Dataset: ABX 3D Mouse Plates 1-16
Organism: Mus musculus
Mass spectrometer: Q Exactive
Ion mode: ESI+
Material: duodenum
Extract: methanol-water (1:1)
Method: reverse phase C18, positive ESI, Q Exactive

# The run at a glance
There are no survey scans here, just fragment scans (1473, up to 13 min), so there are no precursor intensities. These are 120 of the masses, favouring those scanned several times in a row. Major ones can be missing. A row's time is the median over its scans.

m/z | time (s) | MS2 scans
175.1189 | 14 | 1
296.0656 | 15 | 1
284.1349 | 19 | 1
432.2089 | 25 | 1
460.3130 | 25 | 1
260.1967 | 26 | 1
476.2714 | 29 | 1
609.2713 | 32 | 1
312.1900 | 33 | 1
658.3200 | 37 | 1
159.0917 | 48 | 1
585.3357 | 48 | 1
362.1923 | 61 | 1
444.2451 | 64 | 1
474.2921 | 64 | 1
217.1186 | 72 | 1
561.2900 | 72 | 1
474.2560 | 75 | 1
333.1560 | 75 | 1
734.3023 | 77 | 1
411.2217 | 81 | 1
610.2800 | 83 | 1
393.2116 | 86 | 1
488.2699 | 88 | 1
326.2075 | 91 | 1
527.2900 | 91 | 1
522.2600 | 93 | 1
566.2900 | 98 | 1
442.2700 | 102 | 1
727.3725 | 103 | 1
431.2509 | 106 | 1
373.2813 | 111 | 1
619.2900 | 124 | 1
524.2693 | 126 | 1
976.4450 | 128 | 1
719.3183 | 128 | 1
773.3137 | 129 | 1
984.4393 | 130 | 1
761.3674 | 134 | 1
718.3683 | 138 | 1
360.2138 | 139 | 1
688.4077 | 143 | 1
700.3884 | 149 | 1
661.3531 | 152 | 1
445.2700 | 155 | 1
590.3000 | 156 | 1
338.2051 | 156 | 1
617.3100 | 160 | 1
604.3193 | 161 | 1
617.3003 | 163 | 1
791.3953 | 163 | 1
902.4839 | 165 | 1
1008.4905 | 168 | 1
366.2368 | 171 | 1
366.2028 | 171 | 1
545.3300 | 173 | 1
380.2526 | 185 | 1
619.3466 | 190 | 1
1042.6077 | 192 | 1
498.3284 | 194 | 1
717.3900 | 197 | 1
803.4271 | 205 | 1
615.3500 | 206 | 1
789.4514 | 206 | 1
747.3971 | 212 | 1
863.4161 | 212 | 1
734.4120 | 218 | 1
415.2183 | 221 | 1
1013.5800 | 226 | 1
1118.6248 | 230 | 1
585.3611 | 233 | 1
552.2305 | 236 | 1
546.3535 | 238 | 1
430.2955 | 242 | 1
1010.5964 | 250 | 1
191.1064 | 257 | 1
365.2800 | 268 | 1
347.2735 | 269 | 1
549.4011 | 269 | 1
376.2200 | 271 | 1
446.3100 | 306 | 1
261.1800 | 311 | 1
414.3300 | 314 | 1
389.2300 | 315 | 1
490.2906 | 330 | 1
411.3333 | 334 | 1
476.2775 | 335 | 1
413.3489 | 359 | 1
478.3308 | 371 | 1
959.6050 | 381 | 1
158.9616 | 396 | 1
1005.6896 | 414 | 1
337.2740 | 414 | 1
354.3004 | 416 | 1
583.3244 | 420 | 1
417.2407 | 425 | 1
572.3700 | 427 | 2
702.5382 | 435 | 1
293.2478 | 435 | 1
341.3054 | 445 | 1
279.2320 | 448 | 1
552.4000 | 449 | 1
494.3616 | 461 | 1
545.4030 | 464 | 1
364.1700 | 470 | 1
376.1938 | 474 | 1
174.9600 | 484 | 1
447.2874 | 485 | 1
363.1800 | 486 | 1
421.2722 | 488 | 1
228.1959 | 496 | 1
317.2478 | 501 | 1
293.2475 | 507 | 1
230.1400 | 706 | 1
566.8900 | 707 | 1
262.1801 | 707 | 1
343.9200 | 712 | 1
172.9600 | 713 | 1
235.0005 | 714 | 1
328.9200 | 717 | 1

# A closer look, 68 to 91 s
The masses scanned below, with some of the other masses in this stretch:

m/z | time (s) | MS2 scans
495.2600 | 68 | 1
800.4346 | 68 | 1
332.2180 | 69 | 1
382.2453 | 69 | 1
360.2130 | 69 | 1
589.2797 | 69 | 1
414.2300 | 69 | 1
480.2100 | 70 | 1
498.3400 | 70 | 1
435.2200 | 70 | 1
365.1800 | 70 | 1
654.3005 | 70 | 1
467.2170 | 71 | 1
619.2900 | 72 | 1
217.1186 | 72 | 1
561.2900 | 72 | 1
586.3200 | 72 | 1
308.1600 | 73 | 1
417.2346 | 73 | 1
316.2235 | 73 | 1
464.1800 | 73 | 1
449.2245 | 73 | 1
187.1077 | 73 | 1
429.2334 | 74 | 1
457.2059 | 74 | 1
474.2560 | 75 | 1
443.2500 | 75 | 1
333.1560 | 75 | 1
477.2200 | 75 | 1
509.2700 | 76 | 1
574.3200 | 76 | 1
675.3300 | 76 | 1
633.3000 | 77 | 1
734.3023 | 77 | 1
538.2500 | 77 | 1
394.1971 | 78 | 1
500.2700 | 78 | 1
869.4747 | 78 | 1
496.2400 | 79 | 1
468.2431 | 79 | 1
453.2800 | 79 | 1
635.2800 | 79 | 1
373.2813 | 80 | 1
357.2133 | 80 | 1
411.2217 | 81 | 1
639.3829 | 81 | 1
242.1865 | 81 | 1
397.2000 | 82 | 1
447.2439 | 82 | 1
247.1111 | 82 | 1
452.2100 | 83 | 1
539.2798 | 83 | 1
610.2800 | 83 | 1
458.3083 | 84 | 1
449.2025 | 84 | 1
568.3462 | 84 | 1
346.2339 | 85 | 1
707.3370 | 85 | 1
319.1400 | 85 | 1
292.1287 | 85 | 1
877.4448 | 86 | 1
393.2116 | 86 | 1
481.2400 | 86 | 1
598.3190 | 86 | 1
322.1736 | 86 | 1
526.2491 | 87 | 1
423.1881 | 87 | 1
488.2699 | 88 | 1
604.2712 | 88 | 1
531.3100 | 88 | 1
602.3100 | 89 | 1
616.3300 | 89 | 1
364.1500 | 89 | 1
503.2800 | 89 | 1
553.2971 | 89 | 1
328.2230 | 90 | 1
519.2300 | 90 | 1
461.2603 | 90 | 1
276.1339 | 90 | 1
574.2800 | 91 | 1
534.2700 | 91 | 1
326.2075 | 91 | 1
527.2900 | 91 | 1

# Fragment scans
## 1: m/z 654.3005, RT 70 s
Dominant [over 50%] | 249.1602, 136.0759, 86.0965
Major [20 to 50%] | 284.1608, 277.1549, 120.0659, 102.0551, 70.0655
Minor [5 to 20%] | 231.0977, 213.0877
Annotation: Likely formula C29H43N5O12 ([M+H]+, ion C29H44N5O12+). Confidence 0.98.
Possible structures for C29H43N5O12 [M+H]+ (probability):
- CC(C)CC(N)C(=O)NC(Cc1ccc(O)cc1)C(=O)NC(CCC(=O)O)C(=O)NC(CCC(=O)O)C(=O)NC(C(=O)O)C(C)O (in silico): 0.16
- not listed: 0.84

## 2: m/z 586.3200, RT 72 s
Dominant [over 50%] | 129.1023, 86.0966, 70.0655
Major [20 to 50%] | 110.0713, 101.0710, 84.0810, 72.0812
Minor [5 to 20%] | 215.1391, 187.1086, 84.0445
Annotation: By mass alone: 110.0713 C5H8N3+, 86.0966 C5H12N+, 84.0810 C5H10N+, 72.0812 C4H10N+, 70.0655 C4H8N+.

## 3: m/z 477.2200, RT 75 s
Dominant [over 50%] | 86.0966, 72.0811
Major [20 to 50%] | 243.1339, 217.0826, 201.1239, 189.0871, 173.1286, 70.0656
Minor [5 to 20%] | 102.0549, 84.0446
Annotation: Best ion formula, uncertain: C23H30N6NaO4+. Another ion of the same compound would help confirm this. Confidence 0.51.

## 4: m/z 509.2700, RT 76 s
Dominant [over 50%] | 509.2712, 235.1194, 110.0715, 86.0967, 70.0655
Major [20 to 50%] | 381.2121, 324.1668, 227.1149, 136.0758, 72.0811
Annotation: Likely formula C23H36N6O7 ([M+H]+, ion C23H37N6O7+). A better scan would help confirm this. Confidence 0.77.
Possible structures for C23H36N6O7 [M+H]+ (probability):
- CCC(C)C(NC(=O)C1CCCN1)C(=O)NC(CCC(=O)O)C(=O)NC(Cc1cn(C)cn1)C(=O)O (in silico): 0.12
- CC(C)CC(NC(=O)C1CCCN1)C(=O)NC(CCC(=O)O)C(=O)NC(Cc1cn(C)cn1)C(=O)O (in silico): 0.04
- not listed: 0.84

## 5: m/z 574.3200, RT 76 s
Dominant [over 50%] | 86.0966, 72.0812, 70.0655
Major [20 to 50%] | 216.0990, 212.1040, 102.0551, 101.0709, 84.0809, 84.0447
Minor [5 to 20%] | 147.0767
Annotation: By mass alone: 102.0551 C4H8NO2+, 101.0709 C4H9N2O+, 86.0966 C5H12N+, 72.0812 C4H10N+, 70.0655 C4H8N+.

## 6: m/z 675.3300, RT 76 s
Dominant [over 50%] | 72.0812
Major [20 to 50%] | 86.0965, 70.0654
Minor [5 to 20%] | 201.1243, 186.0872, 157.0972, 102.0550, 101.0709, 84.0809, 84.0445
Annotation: By mass alone: 101.0709 C4H9N2O+, 86.0965 C5H12N+, 84.0445 C4H6NO+, 72.0812 C4H10N+, 70.0654 C4H8N+.

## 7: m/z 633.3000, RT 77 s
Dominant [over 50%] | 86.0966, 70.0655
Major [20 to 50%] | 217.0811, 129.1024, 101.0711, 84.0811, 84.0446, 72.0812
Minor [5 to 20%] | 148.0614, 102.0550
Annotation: By mass alone: 101.0711 C4H9N2O+, 86.0966 C5H12N+, 84.0446 C4H6NO+, 72.0812 C4H10N+, 70.0655 C4H8N+.

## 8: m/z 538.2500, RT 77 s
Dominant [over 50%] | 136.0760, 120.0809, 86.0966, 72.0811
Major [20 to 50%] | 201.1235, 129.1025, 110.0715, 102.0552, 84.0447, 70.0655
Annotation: By mass alone: 136.0760 C8H10NO+, 120.0809 C8H10N+, 86.0966 C5H12N+, 72.0811 C4H10N+, 70.0655 C4H8N+.

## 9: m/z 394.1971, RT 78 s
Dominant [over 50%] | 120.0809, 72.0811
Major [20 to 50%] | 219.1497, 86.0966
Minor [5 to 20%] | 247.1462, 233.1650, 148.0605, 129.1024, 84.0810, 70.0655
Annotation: Assigned ions: 219.1497 C13H19N2O+, 120.0809 C8H10N+, 86.0966 C5H12N+, 72.0811 C4H10N+. Tentatively Val-Phe-Glu, CC(C)C(N)C(=O)NC(Cc1ccccc1)C(=O)NC(CCC(=O)O)C(=O)O or a related isomer (C19H27N3O6, [M+H]+). Confidence 0.54.

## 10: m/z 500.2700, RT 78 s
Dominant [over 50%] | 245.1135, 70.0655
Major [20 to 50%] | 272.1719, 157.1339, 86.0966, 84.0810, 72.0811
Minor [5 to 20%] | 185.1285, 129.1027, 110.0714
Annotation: Likely formula C22H37N5O8 ([M+H]+, ion C22H38N5O8+). Confidence 0.73.

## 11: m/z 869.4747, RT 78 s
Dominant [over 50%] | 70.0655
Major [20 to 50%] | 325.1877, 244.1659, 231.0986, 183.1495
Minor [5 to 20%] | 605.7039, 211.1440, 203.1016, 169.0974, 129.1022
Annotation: Likely formula C38H64N10O13 ([M+H]+, ion C38H65N10O13+). Confidence 0.91.
Possible structures for C38H64N10O13 [M+H]+ (probability):
- CC(C)CC(NC(=O)C1CCCN1C(=O)C(C)NC(=O)C(CCC(=O)O)NC(=O)C(N)C(C)O)C(=O)NC(CC(N)=O)C(=O)N1CCCC1C(=O)NC(CCCCN)C(=O)O: 0.18
- CCC(C)C(NC(=O)C1CCCN1C(=O)C(C)NC(=O)C(CCC(=O)O)NC(=O)C(N)C(C)O)C(=O)NC(CC(N)=O)C(=O)N1CCCC1C(=O)NC(CCCCN)C(=O)O (in silico): 0.03
- not listed: 0.79

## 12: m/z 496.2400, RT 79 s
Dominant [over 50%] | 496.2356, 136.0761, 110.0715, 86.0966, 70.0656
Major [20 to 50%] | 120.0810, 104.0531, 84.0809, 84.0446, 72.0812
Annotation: By mass alone: 136.0761 C8H10NO+, 120.0810 C8H10N+, 110.0715 C5H8N3+, 86.0966 C5H12N+, 70.0656 C4H8N+. Formula candidates: C22H34N5O8+ 0.08.

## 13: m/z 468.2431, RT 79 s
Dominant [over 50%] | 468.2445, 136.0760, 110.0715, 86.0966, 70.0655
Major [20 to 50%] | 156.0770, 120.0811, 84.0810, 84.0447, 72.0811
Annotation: Likely formula C19H35N5O7 ([M+Na]+, ion C19H35N5NaO7+). Another ion of the same compound would help confirm this. Confidence 0.85.

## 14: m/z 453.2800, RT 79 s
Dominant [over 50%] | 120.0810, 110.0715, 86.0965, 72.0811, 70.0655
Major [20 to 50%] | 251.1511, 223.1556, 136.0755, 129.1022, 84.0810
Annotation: By mass alone: 120.0810 C8H10N+, 110.0715 C5H8N3+, 86.0965 C5H12N+, 72.0811 C4H10N+, 70.0655 C4H8N+.

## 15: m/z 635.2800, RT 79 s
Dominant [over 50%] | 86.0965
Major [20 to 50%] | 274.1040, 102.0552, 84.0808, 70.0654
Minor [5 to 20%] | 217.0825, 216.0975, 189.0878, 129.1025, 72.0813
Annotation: Best ion formula, uncertain: C27H44KN6O9+. Another ion of the same compound would help confirm this. Confidence 0.56.

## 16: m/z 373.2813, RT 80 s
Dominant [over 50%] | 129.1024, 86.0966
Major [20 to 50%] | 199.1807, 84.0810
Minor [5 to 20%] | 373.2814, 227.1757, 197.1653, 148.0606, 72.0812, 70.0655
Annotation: Likely formula C18H36N4O4 ([M+H]+, ion C18H37N4O4+). Confidence 0.99.
Possible structures for C18H36N4O4 [M+H]+ (probability):
- Lys-Leu-Leu, CC(C)CC(NC(=O)C(CC(C)C)NC(=O)C(N)CCCCN)C(=O)O: 0.08
- Lys-Leu-Ile, CCC(C)C(NC(=O)C(CC(C)C)NC(=O)C(N)CCCCN)C(=O)O: 0.04
- Lys-Ile-Leu, CCC(C)C(NC(=O)C(N)CCCCN)C(=O)NC(CC(C)C)C(=O)O: 0.04
- Lys-Ile-Ile, CCC(C)C(NC(=O)C(NC(=O)C(N)CCCCN)C(C)CC)C(=O)O: 0.04
- not listed: 0.80

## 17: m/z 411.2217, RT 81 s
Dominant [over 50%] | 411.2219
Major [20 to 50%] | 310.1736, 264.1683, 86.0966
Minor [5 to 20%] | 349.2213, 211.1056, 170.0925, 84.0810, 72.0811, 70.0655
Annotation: Likely formula C17H32N4O6 ([M+Na]+, ion C17H32N4NaO6+). Confidence 0.89.

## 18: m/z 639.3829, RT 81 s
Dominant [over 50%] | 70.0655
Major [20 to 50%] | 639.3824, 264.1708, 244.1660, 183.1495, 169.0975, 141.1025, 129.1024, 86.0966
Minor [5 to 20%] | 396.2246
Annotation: Peaks explained: 244.1660 C11H22N3O3+, 169.0975 C8H13N2O2+, 70.0655 C4H8N+. Tentatively CC(C)CC(NC(=O)C1CCCN1C(=O)C(C)N)C(=O)NC(CC(N)=O)C(=O)N1CCCC1C(=O)NC(CCCCN)C(=O)O or a related isomer (C29H50N8O8, [M+H]+). Confidence 0.52. Likely class: Peptidomimetics.
Possible structures for C29H50N8O8 [M+H]+ (probability):
- CC(C)CC(NC(=O)C1CCCN1C(=O)C(C)N)C(=O)NC(CC(N)=O)C(=O)N1CCCC1C(=O)NC(CCCCN)C(=O)O: 0.28
- not listed: 0.72

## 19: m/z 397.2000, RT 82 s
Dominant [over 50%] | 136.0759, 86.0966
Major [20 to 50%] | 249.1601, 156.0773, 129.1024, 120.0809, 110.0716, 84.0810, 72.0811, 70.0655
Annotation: By mass alone: 136.0759 C8H10NO+, 120.0809 C8H10N+, 110.0716 C5H8N3+, 86.0966 C5H12N+, 70.0655 C4H8N+.

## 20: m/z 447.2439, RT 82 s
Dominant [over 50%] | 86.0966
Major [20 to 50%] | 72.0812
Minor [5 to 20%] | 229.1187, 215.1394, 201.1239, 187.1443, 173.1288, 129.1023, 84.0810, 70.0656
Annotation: Likely formula C19H34N4O8 ([M+H]+, ion C19H35N4O8+). A better scan would help confirm this. Confidence 0.84.
Possible structures for C19H34N4O8 [M+H]+ (probability):
- CCC(C)C(N)C(=O)NC(C(=O)NC(C(=O)NC(CC(=O)O)C(=O)O)C(C)C)C(C)O (in silico): 0.11
- not listed: 0.89

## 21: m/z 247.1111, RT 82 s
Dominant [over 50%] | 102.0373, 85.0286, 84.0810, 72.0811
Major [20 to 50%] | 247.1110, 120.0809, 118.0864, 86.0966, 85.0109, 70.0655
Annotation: Peaks explained: 102.0373 C4H8NS+, 85.0286 C4H5O2+, 84.0810 C5H10N+. Likely formula C10H18N2O3S ([M+H]+, ion C10H19N2O3S+). Confidence 0.95.

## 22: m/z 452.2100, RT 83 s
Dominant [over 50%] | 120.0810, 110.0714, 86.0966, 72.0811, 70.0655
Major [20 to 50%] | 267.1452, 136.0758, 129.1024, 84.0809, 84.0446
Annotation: Best ion formula, uncertain: C18H31N5NaO7+. Another ion of the same compound would help confirm this. Confidence 0.59.

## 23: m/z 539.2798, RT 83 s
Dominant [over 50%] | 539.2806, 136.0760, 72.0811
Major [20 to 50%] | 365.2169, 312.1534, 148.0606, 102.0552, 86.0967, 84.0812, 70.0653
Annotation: Likely formula C22H40N6O8 ([M+Na]+, ion C22H40N6NaO8+). A better scan would help confirm this. Confidence 0.76.

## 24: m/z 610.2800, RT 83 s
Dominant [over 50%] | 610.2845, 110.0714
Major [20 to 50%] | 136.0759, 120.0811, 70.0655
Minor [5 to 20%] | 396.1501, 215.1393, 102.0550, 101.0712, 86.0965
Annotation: By mass alone: 136.0759 C8H10NO+, 120.0811 C8H10N+, 110.0714 C5H8N3+, 86.0965 C5H12N+, 70.0655 C4H8N+.

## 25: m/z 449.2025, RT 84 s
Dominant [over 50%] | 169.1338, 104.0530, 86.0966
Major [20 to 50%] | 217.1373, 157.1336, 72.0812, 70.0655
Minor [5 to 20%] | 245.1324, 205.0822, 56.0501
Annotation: Likely formula C19H30N4O7 ([M+Na]+, ion C19H30N4NaO7+). A better scan would help confirm this. Confidence 0.80.

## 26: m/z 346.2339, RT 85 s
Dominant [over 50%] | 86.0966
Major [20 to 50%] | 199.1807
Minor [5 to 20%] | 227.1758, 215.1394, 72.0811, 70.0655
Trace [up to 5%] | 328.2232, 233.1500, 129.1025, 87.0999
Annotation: Fragments: 199.1807 C11H23N2O+, 86.0966 C5H12N+, 70.0655 C4H8N+. Tentatively Leu-Leu-Thr, CC(C)CC(N)C(=O)NC(CC(C)C)C(=O)NC(C(=O)O)C(C)O or a related isomer (C16H31N3O5, [M+H]+). Confidence 0.51.

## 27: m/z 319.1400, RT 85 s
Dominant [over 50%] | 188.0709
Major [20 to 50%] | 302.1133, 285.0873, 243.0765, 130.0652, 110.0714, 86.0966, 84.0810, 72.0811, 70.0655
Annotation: Mass differences fit NH3 to 302.1133. Peaks explained: 188.0709 C11H10NO2+, 130.0652 C9H8N+, 70.0655 C4H8N+. Likely Asn-Trp, NC(=O)CC(N)C(=O)NC(Cc1c[nH]c2ccccc12)C(=O)O or a close isomer (C15H18N4O4, [M+H]+). Confidence 0.74.

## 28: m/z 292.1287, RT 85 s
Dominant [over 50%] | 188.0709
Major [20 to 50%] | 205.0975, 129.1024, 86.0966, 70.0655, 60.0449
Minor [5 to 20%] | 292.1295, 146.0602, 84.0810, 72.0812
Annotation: Likely NC(CO)C(=O)NC(Cc1c[nH]c2ccccc12)C(=O)O or a close isomer (C14H17N3O4, [M+H]+). Confidence 0.73. Likely class: Carboxylic acids and derivatives.

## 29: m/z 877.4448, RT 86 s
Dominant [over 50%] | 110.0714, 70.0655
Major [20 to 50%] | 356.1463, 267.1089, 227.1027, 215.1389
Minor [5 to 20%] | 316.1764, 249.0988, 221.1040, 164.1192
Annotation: By mass alone: 110.0714 C5H8N3+, 70.0655 C4H8N+.

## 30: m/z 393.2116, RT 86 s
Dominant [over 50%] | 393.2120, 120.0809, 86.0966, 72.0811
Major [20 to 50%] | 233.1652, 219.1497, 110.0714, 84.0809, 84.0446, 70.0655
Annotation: Assigned product ions: 120.0809 C8H10N+, 86.0966 C5H12N+, 72.0811 C4H10N+. Tentatively Leu-Phe-Asn, CC(C)CC(N)C(=O)NC(Cc1ccccc1)C(=O)NC(CC(N)=O)C(=O)O or a related isomer (C19H28N4O5, [M+H]+). Confidence 0.52.

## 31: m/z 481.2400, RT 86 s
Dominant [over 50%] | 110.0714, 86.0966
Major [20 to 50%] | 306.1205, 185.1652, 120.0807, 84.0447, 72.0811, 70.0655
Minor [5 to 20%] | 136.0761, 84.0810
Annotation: By mass alone: 120.0807 C8H10N+, 110.0714 C5H8N3+, 86.0966 C5H12N+, 72.0811 C4H10N+, 70.0655 C4H8N+.

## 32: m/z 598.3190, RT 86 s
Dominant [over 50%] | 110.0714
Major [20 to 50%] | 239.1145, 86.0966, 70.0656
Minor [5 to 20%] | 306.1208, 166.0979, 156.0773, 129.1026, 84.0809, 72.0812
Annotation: Likely formula C26H43N7O9 ([M+H]+, ion C26H44N7O9+). Confidence 0.73.

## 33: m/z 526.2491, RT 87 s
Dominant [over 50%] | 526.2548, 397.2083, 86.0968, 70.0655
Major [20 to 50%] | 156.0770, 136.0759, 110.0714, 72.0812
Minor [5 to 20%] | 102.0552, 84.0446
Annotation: Mass differences fit C5H7NO3 to 397.2083. Best ion formula, uncertain: C23H36N5O9+. Another ion of the same compound would help confirm this. Confidence 0.64.

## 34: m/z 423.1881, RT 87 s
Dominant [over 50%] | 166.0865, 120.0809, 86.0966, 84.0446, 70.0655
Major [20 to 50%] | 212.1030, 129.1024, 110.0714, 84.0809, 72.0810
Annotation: Likely formula C19H26N4O7 ([M+H]+, ion C19H27N4O7+). Confidence 0.99.
Possible structures for C19H26N4O7 [M+H]+ (probability):
- Gln-Glu-Phe, NC(=O)CCC(N)C(=O)NC(CCC(=O)O)C(=O)NC(Cc1ccccc1)C(=O)O: 0.27
- Glu-Gln-Phe, NC(=O)CCC(NC(=O)C(N)CCC(=O)O)C(=O)NC(Cc1ccccc1)C(=O)O: 0.10
- not listed: 0.63

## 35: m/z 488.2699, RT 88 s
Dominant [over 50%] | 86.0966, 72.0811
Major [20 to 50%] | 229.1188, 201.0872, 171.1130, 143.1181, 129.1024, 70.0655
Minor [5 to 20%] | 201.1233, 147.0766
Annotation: Best ion formula, uncertain: C21H38N5O8+. Confidence 0.68.

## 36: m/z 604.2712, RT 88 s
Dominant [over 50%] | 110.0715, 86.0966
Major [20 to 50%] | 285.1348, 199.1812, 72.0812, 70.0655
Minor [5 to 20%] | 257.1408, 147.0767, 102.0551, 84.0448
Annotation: By mass alone: 110.0715 C5H8N3+, 102.0551 C4H8NO2+, 86.0966 C5H12N+, 72.0812 C4H10N+, 70.0655 C4H8N+.

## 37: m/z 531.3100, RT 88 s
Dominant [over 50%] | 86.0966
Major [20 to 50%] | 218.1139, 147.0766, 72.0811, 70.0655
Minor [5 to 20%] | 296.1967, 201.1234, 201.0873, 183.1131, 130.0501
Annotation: Best ion formula, uncertain: C26H47N2O7S+. This spectrum alone may not be enough to confirm it. Confidence 0.56.
Possible structures for C26H43NO7S [M+NH4]+ (probability):
- CC(CCC(=O)NCCS(=O)(=O)O)C1CCC2C3C(=O)C(O)C4CC(O)CCC4(C)C3CCC12C (in silico): 0.07
- 7-oxo-taurodeoxycholate, CC(CCC(=O)NCCS(=O)(=O)O)C1CCC2C3C(=O)CC4CC(O)CCC4(C)C3CC(O)C12C: 0.05
- not listed: 0.88

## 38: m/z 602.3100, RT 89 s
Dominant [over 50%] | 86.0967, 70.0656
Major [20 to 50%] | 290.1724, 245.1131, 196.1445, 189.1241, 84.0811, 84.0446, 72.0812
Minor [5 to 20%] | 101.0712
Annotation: By mass alone: 86.0967 C5H12N+, 84.0811 C5H10N+, 84.0446 C4H6NO+, 72.0812 C4H10N+, 70.0656 C4H8N+.

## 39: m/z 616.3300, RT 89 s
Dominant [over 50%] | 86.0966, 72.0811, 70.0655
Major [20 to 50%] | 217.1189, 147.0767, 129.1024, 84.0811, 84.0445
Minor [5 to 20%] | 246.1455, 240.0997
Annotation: Best ion formula, uncertain: C26H46N7O10+. Another ion of the same compound would help confirm this. Confidence 0.68.

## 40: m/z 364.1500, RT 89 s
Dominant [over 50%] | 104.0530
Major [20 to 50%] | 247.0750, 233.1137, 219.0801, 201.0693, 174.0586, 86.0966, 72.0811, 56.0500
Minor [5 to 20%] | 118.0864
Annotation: Best ion formula, uncertain: C17H22N3O6+. Another ion of the same compound would help confirm this. Confidence 0.71.

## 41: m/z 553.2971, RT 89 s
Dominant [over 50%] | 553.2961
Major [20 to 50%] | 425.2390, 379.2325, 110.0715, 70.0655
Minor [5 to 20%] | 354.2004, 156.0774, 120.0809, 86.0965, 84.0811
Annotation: Fragment formulas: 110.0715 C5H8N3+, 70.0655 C4H8N+. Likely formula C23H42N6O8 ([M+Na]+, ion C23H42N6NaO8+). Confidence 0.95.

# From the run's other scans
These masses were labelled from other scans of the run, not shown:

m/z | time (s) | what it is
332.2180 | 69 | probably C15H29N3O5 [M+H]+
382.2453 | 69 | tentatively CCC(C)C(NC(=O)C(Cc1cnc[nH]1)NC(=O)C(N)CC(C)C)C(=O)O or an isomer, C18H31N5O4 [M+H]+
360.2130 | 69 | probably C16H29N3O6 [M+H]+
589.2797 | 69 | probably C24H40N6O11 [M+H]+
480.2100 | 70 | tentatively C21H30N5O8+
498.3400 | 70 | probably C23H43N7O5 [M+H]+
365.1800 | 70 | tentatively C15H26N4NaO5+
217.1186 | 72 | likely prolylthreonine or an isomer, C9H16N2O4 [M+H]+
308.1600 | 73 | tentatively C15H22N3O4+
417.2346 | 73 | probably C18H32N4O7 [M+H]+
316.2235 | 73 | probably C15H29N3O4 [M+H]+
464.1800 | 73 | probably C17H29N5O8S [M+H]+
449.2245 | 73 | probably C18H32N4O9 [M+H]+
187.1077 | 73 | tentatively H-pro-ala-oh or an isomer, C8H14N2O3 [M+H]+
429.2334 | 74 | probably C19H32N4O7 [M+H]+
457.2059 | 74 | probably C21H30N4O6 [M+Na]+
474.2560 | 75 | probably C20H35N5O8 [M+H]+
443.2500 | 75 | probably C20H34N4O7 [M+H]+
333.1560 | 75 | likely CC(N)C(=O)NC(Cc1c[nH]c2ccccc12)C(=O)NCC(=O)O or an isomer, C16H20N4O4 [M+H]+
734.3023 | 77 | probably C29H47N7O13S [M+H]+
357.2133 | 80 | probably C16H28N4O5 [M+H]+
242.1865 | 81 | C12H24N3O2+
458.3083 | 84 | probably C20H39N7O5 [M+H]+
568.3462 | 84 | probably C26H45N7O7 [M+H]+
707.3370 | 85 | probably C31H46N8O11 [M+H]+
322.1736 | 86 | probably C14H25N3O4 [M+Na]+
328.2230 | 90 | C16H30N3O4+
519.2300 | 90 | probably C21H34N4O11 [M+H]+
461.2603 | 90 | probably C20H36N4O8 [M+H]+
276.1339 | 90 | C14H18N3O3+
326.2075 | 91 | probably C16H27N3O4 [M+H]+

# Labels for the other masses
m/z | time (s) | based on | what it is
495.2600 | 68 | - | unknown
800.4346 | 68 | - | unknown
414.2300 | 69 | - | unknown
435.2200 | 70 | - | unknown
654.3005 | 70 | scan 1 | probably C29H43N5O12 [M+H]+
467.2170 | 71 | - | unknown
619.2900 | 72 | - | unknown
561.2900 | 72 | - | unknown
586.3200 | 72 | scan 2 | unknown
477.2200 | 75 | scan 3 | tentatively C23H30N6NaO4+
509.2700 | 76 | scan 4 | probably C23H36N6O7 [M+H]+
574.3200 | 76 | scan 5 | unknown
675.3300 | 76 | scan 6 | unknown
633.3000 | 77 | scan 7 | unknown
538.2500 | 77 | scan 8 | unknown
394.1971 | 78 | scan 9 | tentatively Val-Phe-Glu or an isomer, C19H27N3O6 [M+H]+
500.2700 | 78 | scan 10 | probably C22H37N5O8 [M+H]+
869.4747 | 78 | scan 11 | probably C38H64N10O13 [M+H]+
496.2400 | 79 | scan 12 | unknown
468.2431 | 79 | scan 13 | probably C19H35N5O7 [M+Na]+
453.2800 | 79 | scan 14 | unknown
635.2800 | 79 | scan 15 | tentatively C27H44KN6O9+
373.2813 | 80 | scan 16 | probably C18H36N4O4 [M+H]+
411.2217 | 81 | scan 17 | probably C17H32N4O6 [M+Na]+
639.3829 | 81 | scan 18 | tentatively CC(C)CC(NC(=O)C1CCCN1C(=O)C(C)N)C(=O)NC(CC(N)=O)C(=O)N1CCCC1C(=O)NC(CCCCN)C(=O)O or an isomer, C29H50N8O8 [M+H]+
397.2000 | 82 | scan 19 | unknown
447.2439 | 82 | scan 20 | probably C19H34N4O8 [M+H]+
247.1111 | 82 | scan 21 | probably C10H18N2O3S [M+H]+
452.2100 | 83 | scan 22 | tentatively C18H31N5NaO7+
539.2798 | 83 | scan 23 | probably C22H40N6O8 [M+Na]+
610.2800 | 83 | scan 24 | unknown
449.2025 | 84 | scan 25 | probably C19H30N4O7 [M+Na]+
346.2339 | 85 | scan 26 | tentatively Leu-Leu-Thr or an isomer, C16H31N3O5 [M+H]+
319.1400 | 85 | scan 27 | likely Asn-Trp or an isomer, C15H18N4O4 [M+H]+
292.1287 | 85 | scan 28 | likely NC(CO)C(=O)NC(Cc1c[nH]c2ccccc12)C(=O)O or an isomer, C14H17N3O4 [M+H]+
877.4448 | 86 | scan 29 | unknown
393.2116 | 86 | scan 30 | tentatively Leu-Phe-Asn or an isomer, C19H28N4O5 [M+H]+
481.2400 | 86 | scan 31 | unknown
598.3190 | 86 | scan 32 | probably C26H43N7O9 [M+H]+
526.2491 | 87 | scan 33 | tentatively C23H36N5O9+
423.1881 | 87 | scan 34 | probably C19H26N4O7 [M+H]+
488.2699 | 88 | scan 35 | tentatively C21H38N5O8+
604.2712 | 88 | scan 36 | unknown
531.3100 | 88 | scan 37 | tentatively C26H47N2O7S+
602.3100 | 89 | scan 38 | unknown
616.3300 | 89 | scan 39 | tentatively C26H46N7O10+
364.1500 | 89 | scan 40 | tentatively C17H22N3O6+
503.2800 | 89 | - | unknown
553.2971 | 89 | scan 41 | probably C23H42N6O8 [M+Na]+
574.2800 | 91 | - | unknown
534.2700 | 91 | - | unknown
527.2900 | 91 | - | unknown